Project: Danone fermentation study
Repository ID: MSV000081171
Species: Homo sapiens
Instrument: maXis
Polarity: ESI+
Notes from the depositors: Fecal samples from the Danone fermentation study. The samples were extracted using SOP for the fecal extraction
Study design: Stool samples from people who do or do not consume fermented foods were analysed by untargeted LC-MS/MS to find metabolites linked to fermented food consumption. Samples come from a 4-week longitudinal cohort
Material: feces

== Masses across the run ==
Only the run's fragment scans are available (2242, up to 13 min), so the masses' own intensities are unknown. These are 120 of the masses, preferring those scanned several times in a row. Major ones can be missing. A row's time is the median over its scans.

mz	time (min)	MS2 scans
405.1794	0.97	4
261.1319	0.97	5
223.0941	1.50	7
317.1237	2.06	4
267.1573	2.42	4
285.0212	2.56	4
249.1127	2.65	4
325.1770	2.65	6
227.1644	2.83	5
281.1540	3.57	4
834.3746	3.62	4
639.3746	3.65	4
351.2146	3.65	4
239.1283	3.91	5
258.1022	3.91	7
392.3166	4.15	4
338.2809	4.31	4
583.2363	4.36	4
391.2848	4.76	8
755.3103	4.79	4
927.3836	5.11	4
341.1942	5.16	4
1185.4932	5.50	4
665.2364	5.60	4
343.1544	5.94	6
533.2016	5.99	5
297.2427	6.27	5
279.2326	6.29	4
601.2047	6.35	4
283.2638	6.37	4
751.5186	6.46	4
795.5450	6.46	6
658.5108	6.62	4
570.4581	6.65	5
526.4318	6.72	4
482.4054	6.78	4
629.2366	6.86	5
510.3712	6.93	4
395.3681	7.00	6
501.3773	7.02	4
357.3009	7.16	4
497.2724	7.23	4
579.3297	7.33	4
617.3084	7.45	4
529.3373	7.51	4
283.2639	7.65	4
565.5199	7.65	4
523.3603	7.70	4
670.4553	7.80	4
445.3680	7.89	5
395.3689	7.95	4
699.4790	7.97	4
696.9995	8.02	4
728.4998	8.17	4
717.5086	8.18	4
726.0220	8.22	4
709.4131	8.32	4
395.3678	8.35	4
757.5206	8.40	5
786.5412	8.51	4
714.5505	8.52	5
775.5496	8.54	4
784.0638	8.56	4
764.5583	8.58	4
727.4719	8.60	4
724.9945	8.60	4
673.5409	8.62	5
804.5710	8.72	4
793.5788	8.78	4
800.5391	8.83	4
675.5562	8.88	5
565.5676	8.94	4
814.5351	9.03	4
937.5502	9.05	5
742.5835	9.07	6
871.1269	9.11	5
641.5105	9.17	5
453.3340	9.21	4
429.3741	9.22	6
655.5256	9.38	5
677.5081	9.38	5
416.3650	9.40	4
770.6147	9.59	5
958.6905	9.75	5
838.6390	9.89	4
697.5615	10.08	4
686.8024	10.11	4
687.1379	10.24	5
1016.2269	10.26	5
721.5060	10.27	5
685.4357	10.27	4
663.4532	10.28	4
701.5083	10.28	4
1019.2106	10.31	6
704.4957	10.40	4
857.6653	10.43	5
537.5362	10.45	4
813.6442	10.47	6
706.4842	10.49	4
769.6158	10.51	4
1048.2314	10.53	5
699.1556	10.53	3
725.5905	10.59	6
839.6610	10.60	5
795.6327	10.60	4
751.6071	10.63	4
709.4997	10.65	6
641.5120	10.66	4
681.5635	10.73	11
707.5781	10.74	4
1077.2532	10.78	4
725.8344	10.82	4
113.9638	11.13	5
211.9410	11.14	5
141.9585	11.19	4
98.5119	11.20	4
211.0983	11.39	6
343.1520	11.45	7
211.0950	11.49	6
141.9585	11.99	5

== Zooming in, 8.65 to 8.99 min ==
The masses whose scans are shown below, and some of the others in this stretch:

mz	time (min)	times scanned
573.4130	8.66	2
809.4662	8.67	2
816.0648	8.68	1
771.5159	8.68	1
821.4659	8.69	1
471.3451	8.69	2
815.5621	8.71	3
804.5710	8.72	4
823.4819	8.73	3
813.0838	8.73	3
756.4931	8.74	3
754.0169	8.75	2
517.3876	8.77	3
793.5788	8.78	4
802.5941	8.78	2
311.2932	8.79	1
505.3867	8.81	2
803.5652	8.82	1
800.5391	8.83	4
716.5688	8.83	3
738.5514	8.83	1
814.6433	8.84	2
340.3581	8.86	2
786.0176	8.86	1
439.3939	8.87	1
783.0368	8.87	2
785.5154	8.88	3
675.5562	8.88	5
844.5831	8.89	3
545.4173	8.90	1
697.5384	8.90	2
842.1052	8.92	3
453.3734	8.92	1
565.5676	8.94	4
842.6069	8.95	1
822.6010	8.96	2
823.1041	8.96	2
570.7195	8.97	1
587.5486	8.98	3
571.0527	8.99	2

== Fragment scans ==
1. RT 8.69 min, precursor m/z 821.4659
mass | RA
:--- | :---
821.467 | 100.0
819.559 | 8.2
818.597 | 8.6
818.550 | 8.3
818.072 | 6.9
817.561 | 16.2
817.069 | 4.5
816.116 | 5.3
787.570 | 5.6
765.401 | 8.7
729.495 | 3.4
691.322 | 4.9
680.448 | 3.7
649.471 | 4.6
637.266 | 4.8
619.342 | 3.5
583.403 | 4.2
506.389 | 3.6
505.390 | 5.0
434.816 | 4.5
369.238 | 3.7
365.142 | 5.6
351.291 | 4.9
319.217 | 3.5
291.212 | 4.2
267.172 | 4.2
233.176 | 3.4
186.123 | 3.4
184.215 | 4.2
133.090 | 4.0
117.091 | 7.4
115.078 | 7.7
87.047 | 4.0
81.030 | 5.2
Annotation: Best ion formula, uncertain: C42H70NaO14+.

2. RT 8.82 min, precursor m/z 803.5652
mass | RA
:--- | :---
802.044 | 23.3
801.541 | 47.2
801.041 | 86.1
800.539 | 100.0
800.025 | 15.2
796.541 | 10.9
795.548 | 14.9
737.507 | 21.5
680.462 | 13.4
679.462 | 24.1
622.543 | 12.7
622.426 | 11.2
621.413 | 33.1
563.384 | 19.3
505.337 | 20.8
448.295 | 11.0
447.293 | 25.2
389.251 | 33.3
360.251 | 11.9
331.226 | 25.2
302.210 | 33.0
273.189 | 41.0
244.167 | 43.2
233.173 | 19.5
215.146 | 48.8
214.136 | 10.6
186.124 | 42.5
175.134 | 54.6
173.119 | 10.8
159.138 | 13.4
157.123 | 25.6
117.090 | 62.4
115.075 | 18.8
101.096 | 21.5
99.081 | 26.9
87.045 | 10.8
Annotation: Small ions: 157.123 C9H17O2+, 101.096 C6H13O+, 99.081 C6H11O+. Formula: undetermined. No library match.

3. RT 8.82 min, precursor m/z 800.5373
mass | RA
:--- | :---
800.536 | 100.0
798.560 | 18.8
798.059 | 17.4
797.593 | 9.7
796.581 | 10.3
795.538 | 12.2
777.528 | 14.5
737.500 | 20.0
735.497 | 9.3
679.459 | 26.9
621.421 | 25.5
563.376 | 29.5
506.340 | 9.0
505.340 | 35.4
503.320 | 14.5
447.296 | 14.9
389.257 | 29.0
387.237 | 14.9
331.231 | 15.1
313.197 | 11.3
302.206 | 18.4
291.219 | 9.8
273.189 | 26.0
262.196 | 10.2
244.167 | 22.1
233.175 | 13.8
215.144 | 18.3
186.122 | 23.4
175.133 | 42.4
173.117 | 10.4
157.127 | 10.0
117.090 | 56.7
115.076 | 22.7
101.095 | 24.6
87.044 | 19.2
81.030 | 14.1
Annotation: Small ions: 115.076 C6H11O2+, 87.044 C4H7O2+. Formula: undetermined. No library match.

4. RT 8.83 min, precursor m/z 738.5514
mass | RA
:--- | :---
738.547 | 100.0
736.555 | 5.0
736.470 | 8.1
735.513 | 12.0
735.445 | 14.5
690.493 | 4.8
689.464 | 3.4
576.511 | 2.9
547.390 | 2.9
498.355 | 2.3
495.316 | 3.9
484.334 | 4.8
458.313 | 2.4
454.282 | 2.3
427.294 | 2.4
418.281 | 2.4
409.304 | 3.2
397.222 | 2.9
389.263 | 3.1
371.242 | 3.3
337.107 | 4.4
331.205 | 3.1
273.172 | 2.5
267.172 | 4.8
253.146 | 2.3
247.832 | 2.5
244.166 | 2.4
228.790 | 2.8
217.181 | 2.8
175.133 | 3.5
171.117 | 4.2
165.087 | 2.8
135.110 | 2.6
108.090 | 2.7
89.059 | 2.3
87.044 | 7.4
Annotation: Best ion formula, uncertain: C40H77NNaO9+. Another ion of the same compound would help confirm this.

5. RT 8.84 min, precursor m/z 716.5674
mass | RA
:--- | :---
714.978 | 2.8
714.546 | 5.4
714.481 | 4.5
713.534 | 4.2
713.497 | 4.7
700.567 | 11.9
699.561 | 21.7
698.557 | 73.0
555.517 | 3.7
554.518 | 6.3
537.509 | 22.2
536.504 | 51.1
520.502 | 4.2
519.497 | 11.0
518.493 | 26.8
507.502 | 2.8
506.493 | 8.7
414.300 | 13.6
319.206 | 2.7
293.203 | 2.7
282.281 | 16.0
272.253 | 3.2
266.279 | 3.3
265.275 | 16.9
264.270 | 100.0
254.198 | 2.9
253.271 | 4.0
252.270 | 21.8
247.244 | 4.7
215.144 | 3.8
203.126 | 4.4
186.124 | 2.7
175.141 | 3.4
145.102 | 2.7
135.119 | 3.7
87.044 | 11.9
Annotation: The ion is C40H78NO9+. A better scan would help confirm this.

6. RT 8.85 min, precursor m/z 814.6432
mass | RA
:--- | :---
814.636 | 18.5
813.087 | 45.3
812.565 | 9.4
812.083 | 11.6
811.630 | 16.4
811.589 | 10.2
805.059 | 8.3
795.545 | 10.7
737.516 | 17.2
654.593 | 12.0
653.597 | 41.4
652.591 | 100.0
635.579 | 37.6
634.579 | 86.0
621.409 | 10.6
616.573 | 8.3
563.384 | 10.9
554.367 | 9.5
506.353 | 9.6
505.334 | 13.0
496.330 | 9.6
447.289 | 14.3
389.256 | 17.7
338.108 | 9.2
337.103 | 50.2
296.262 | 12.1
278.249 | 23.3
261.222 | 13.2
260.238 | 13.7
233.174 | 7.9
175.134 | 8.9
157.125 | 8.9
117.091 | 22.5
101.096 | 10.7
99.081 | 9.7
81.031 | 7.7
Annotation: Ion C46H88NO10+, likely [M+H]+ of C46H87NO10; structure open. (p = 0.87).
Fragment ions: 814.636 C46H88NO10+ precursor | 654.593 C44H78O3+• | 652.591 C40H78NO5+ | 635.579 C44H75O2+ | 634.579 C40H76NO4+ | 447.289 C30H39O3+ | 389.256 C23H35NO4+• | 278.249 C18H32NO+ | 261.222 C18H29O+ | 260.238 C18H30N+ | 233.174 C12H25O4+ | 175.134 C9H19O3+ | 117.091 C6H13O2+ | 101.096 C6H13O+ | 99.081 C6H11O+

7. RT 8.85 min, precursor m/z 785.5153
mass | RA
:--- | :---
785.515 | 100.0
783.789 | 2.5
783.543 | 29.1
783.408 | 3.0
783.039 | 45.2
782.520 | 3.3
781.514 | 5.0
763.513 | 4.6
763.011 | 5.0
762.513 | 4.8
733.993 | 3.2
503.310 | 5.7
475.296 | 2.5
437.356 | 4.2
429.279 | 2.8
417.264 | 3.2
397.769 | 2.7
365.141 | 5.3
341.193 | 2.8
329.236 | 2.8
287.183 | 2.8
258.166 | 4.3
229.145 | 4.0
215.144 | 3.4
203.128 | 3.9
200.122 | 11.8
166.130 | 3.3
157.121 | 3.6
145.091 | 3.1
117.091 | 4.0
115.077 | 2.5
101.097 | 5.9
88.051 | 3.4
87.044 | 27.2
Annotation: Small ions: 101.097 C6H13O+, 87.044 C4H7O2+. Formula: undetermined. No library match.

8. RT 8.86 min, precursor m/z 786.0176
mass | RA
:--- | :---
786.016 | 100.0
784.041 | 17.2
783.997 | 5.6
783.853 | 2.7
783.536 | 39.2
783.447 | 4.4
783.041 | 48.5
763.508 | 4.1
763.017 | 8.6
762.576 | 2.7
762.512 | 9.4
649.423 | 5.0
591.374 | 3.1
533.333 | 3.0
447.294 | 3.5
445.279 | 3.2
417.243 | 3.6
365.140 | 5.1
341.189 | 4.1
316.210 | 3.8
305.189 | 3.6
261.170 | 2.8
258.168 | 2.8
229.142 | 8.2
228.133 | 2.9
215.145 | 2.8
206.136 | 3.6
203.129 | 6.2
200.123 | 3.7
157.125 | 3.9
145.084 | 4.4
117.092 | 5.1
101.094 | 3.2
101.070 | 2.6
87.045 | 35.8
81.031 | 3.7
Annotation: Small ions: 117.092 C6H13O2+, 101.070 C4H9N2O+. Formula: undetermined. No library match.

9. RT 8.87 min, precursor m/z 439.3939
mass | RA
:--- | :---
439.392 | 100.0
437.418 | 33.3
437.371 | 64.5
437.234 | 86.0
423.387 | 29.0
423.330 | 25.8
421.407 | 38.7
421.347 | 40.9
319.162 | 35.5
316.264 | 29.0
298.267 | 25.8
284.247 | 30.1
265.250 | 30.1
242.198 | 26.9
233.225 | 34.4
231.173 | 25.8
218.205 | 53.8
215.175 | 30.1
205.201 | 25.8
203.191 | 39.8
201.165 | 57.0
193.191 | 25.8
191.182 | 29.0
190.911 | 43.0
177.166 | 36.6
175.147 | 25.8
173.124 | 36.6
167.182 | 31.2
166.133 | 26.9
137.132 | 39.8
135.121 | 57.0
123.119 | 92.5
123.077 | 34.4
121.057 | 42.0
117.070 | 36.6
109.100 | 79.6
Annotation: The ion is C31H51O+. A better scan would help confirm this.

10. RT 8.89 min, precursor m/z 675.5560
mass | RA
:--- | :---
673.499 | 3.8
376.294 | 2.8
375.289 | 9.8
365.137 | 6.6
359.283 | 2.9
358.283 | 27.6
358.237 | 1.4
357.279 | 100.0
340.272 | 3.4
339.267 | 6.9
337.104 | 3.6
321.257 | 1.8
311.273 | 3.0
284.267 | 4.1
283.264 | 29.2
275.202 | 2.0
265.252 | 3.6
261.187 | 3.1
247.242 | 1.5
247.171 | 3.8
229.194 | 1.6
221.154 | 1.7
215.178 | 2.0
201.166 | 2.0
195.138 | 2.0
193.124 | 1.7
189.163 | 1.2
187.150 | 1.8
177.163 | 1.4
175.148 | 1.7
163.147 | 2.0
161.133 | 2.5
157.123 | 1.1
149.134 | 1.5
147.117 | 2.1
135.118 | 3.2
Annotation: Ion C42H75O6+, likely [M+H]+ of C42H74O6; structure open. (p = 0.89). Likely class: Steroids and steroid derivatives.
Ranked candidates for C42H74O6 [M+H]+: 8% CCCCCCC(O)CCCCCCCCCCC(=O)OC1CCC2(C)C(CCC3C2CC(O)C2(C)C(C(C)CCC(=O)O)CCC32)C1 (in silico) | 6% CCCCCCC(O)CCCCCCCCCCC(=O)OC1CCC2(C)C(C1)CC(O)C1C2CCC2(C)C(C(C)CCC(=O)O)CCC12 (in silico) | 86% not listed
Fragment ions: 375.289 C24H39O3+ | 357.279 C24H37O2+ | 339.267 C24H35O+ | 283.264 C18H35O2+

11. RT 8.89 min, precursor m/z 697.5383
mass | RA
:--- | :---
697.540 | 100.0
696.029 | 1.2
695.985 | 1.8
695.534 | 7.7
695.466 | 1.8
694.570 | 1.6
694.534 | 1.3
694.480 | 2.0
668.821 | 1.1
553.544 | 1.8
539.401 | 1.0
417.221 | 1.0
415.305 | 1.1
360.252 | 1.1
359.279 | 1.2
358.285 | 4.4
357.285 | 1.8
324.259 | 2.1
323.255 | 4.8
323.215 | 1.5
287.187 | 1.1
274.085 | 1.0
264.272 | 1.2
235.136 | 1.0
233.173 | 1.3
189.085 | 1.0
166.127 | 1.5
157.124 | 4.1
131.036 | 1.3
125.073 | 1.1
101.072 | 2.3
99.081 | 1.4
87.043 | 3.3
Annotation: Appears at about the same time as scan 10, and together they fit one molecule, C42H74O6, as [M+H]+ there and [M+Na]+ here. The ion is then C42H74NaO6+.

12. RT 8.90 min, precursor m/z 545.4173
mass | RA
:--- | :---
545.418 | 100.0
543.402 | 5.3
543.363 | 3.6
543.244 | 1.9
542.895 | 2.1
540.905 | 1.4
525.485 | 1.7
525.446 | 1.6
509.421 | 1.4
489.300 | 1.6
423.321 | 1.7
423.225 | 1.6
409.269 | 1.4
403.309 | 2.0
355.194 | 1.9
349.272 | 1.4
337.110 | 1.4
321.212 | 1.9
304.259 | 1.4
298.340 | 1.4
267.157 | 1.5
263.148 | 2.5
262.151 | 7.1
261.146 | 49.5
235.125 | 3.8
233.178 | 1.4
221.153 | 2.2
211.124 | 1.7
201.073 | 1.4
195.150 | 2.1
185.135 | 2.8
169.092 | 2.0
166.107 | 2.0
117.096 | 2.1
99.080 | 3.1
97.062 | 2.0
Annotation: Best ion formula, uncertain: C34H57O5+. A better scan would help confirm this.

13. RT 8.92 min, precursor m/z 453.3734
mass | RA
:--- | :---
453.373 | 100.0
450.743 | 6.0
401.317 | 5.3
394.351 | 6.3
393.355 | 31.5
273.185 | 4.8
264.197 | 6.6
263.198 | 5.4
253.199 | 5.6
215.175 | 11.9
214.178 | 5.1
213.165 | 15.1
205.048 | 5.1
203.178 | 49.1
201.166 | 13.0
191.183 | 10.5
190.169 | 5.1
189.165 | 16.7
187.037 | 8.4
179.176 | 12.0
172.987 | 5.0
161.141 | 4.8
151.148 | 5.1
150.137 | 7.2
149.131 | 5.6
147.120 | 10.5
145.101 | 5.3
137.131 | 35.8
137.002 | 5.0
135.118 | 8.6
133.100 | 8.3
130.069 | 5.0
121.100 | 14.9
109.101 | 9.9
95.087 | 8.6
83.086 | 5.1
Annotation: The ion is C31H49O2+.

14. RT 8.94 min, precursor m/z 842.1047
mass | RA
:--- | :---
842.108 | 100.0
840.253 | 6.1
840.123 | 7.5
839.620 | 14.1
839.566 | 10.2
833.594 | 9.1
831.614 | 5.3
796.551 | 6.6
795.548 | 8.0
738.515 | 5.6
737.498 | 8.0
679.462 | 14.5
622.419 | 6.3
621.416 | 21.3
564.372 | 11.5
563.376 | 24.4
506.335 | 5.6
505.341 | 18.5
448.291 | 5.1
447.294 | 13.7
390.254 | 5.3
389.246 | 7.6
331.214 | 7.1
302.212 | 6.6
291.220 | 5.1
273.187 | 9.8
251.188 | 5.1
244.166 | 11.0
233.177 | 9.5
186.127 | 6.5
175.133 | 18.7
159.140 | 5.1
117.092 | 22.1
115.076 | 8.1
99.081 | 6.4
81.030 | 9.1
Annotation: Small ions: 117.092 C6H13O2+, 115.076 C6H11O2+, 99.081 C6H11O+. Formula: undetermined. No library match.

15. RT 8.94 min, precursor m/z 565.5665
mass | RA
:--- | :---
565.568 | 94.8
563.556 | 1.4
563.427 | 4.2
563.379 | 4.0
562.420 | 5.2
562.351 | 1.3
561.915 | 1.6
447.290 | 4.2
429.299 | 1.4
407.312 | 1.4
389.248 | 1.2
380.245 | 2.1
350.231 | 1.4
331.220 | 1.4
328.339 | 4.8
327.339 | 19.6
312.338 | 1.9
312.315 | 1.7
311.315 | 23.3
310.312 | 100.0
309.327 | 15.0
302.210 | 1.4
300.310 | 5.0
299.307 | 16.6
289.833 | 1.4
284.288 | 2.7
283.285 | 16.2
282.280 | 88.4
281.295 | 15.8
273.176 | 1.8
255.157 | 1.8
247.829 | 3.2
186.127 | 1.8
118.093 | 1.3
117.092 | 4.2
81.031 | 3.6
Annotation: Likely N-[2-(hexadecanoylamino)ethyl]octadecanamide, CCCCCCCCCCCCCCCCCC(=O)NCCNC(=O)CCCCCCCCCCCCCCC or a close isomer (C36H72N2O2, [M+H]+). (p = 0.72).
Fragment ions: 565.568 C36H73N2O2+ precursor | 327.339 C20H43N2O+ | 310.312 C20H40NO+ | 309.327 C20H41N2+ | 299.307 C18H39N2O+ | 282.280 C18H36NO+ | 281.295 C18H37N2+ | 117.092 C6H13O2+

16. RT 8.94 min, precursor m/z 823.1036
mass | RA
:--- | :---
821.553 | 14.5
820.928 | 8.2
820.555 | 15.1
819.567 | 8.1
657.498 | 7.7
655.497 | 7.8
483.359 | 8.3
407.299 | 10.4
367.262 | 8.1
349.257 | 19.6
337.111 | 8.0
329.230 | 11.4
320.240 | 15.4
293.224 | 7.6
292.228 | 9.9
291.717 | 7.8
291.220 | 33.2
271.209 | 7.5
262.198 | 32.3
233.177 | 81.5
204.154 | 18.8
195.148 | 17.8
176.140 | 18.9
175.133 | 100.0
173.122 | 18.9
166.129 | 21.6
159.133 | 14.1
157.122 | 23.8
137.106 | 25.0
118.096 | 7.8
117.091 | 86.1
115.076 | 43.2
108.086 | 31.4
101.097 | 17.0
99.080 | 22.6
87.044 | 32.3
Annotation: Small ions: 115.076 C6H11O2+, 101.097 C6H13O+, 87.044 C4H7O2+. Formula: undetermined. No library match.

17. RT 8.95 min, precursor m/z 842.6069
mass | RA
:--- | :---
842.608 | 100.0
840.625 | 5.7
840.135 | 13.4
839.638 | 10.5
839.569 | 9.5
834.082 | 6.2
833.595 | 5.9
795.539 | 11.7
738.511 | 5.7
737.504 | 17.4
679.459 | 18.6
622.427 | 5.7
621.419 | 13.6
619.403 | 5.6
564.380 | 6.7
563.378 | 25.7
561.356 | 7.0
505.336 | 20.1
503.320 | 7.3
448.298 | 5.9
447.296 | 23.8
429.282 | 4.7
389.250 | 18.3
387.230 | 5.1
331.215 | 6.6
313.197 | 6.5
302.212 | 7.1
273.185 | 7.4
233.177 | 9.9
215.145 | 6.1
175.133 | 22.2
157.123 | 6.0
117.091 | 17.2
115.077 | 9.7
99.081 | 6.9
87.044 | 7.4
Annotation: Small ions: 157.123 C9H17O2+, 87.044 C4H7O2+. Formula: undetermined. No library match.

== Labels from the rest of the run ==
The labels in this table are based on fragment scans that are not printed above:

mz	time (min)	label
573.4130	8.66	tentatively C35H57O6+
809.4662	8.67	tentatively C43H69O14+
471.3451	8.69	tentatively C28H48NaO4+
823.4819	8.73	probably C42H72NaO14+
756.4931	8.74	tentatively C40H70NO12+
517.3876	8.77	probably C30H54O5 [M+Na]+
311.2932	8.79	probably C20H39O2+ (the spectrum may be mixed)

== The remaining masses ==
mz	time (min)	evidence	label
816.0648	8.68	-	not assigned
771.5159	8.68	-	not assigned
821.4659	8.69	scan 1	tentatively C42H70NaO14+
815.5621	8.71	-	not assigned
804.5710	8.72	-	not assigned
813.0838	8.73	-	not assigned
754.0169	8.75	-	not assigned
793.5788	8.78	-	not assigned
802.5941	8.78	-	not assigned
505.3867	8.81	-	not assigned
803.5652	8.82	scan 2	not assigned
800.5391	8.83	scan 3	not assigned
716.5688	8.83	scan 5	probably C40H78NO9+
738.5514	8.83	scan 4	tentatively C40H77NNaO9+
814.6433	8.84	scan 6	probably C46H87NO10 [M+H]+
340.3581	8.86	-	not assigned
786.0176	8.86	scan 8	not assigned
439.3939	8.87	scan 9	probably C31H51O+
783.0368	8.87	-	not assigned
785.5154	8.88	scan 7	not assigned
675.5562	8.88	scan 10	probably C42H74O6 [M+H]+
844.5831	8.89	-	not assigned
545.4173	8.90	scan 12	tentatively C34H57O5+
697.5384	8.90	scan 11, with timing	probably [M+Na]+ of the molecule that gives 675.5562 (C42H74O6)
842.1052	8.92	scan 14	not assigned
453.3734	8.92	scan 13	probably C31H49O2+
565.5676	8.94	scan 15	likely N-[2-(hexadecanoylamino)ethyl]octadecanamide or an isomer, C36H72N2O2 [M+H]+, usually a lab contaminant
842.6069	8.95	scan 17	not assigned
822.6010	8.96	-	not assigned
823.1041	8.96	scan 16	not assigned
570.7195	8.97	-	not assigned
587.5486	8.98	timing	probably [M+Na]+ of the molecule that gives 565.5676 (likely N-[2-(hexadecanoylamino)ethyl]octadecanamide or an isomer), usually a lab contaminant
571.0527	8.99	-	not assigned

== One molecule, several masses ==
- At 8.88 min, 2 masses probably come from one molecule, C42H74O6: 675.5562 [M+H]+ and 697.5384 [M+Na]+.
- At 8.94 min, 2 masses probably come from one molecule, likely N-[2-(hexadecanoylamino)ethyl]octadecanamide or an isomer (C36H72N2O2), usually a lab contaminant: 565.5676 [M+H]+ and 587.5486 [M+Na]+.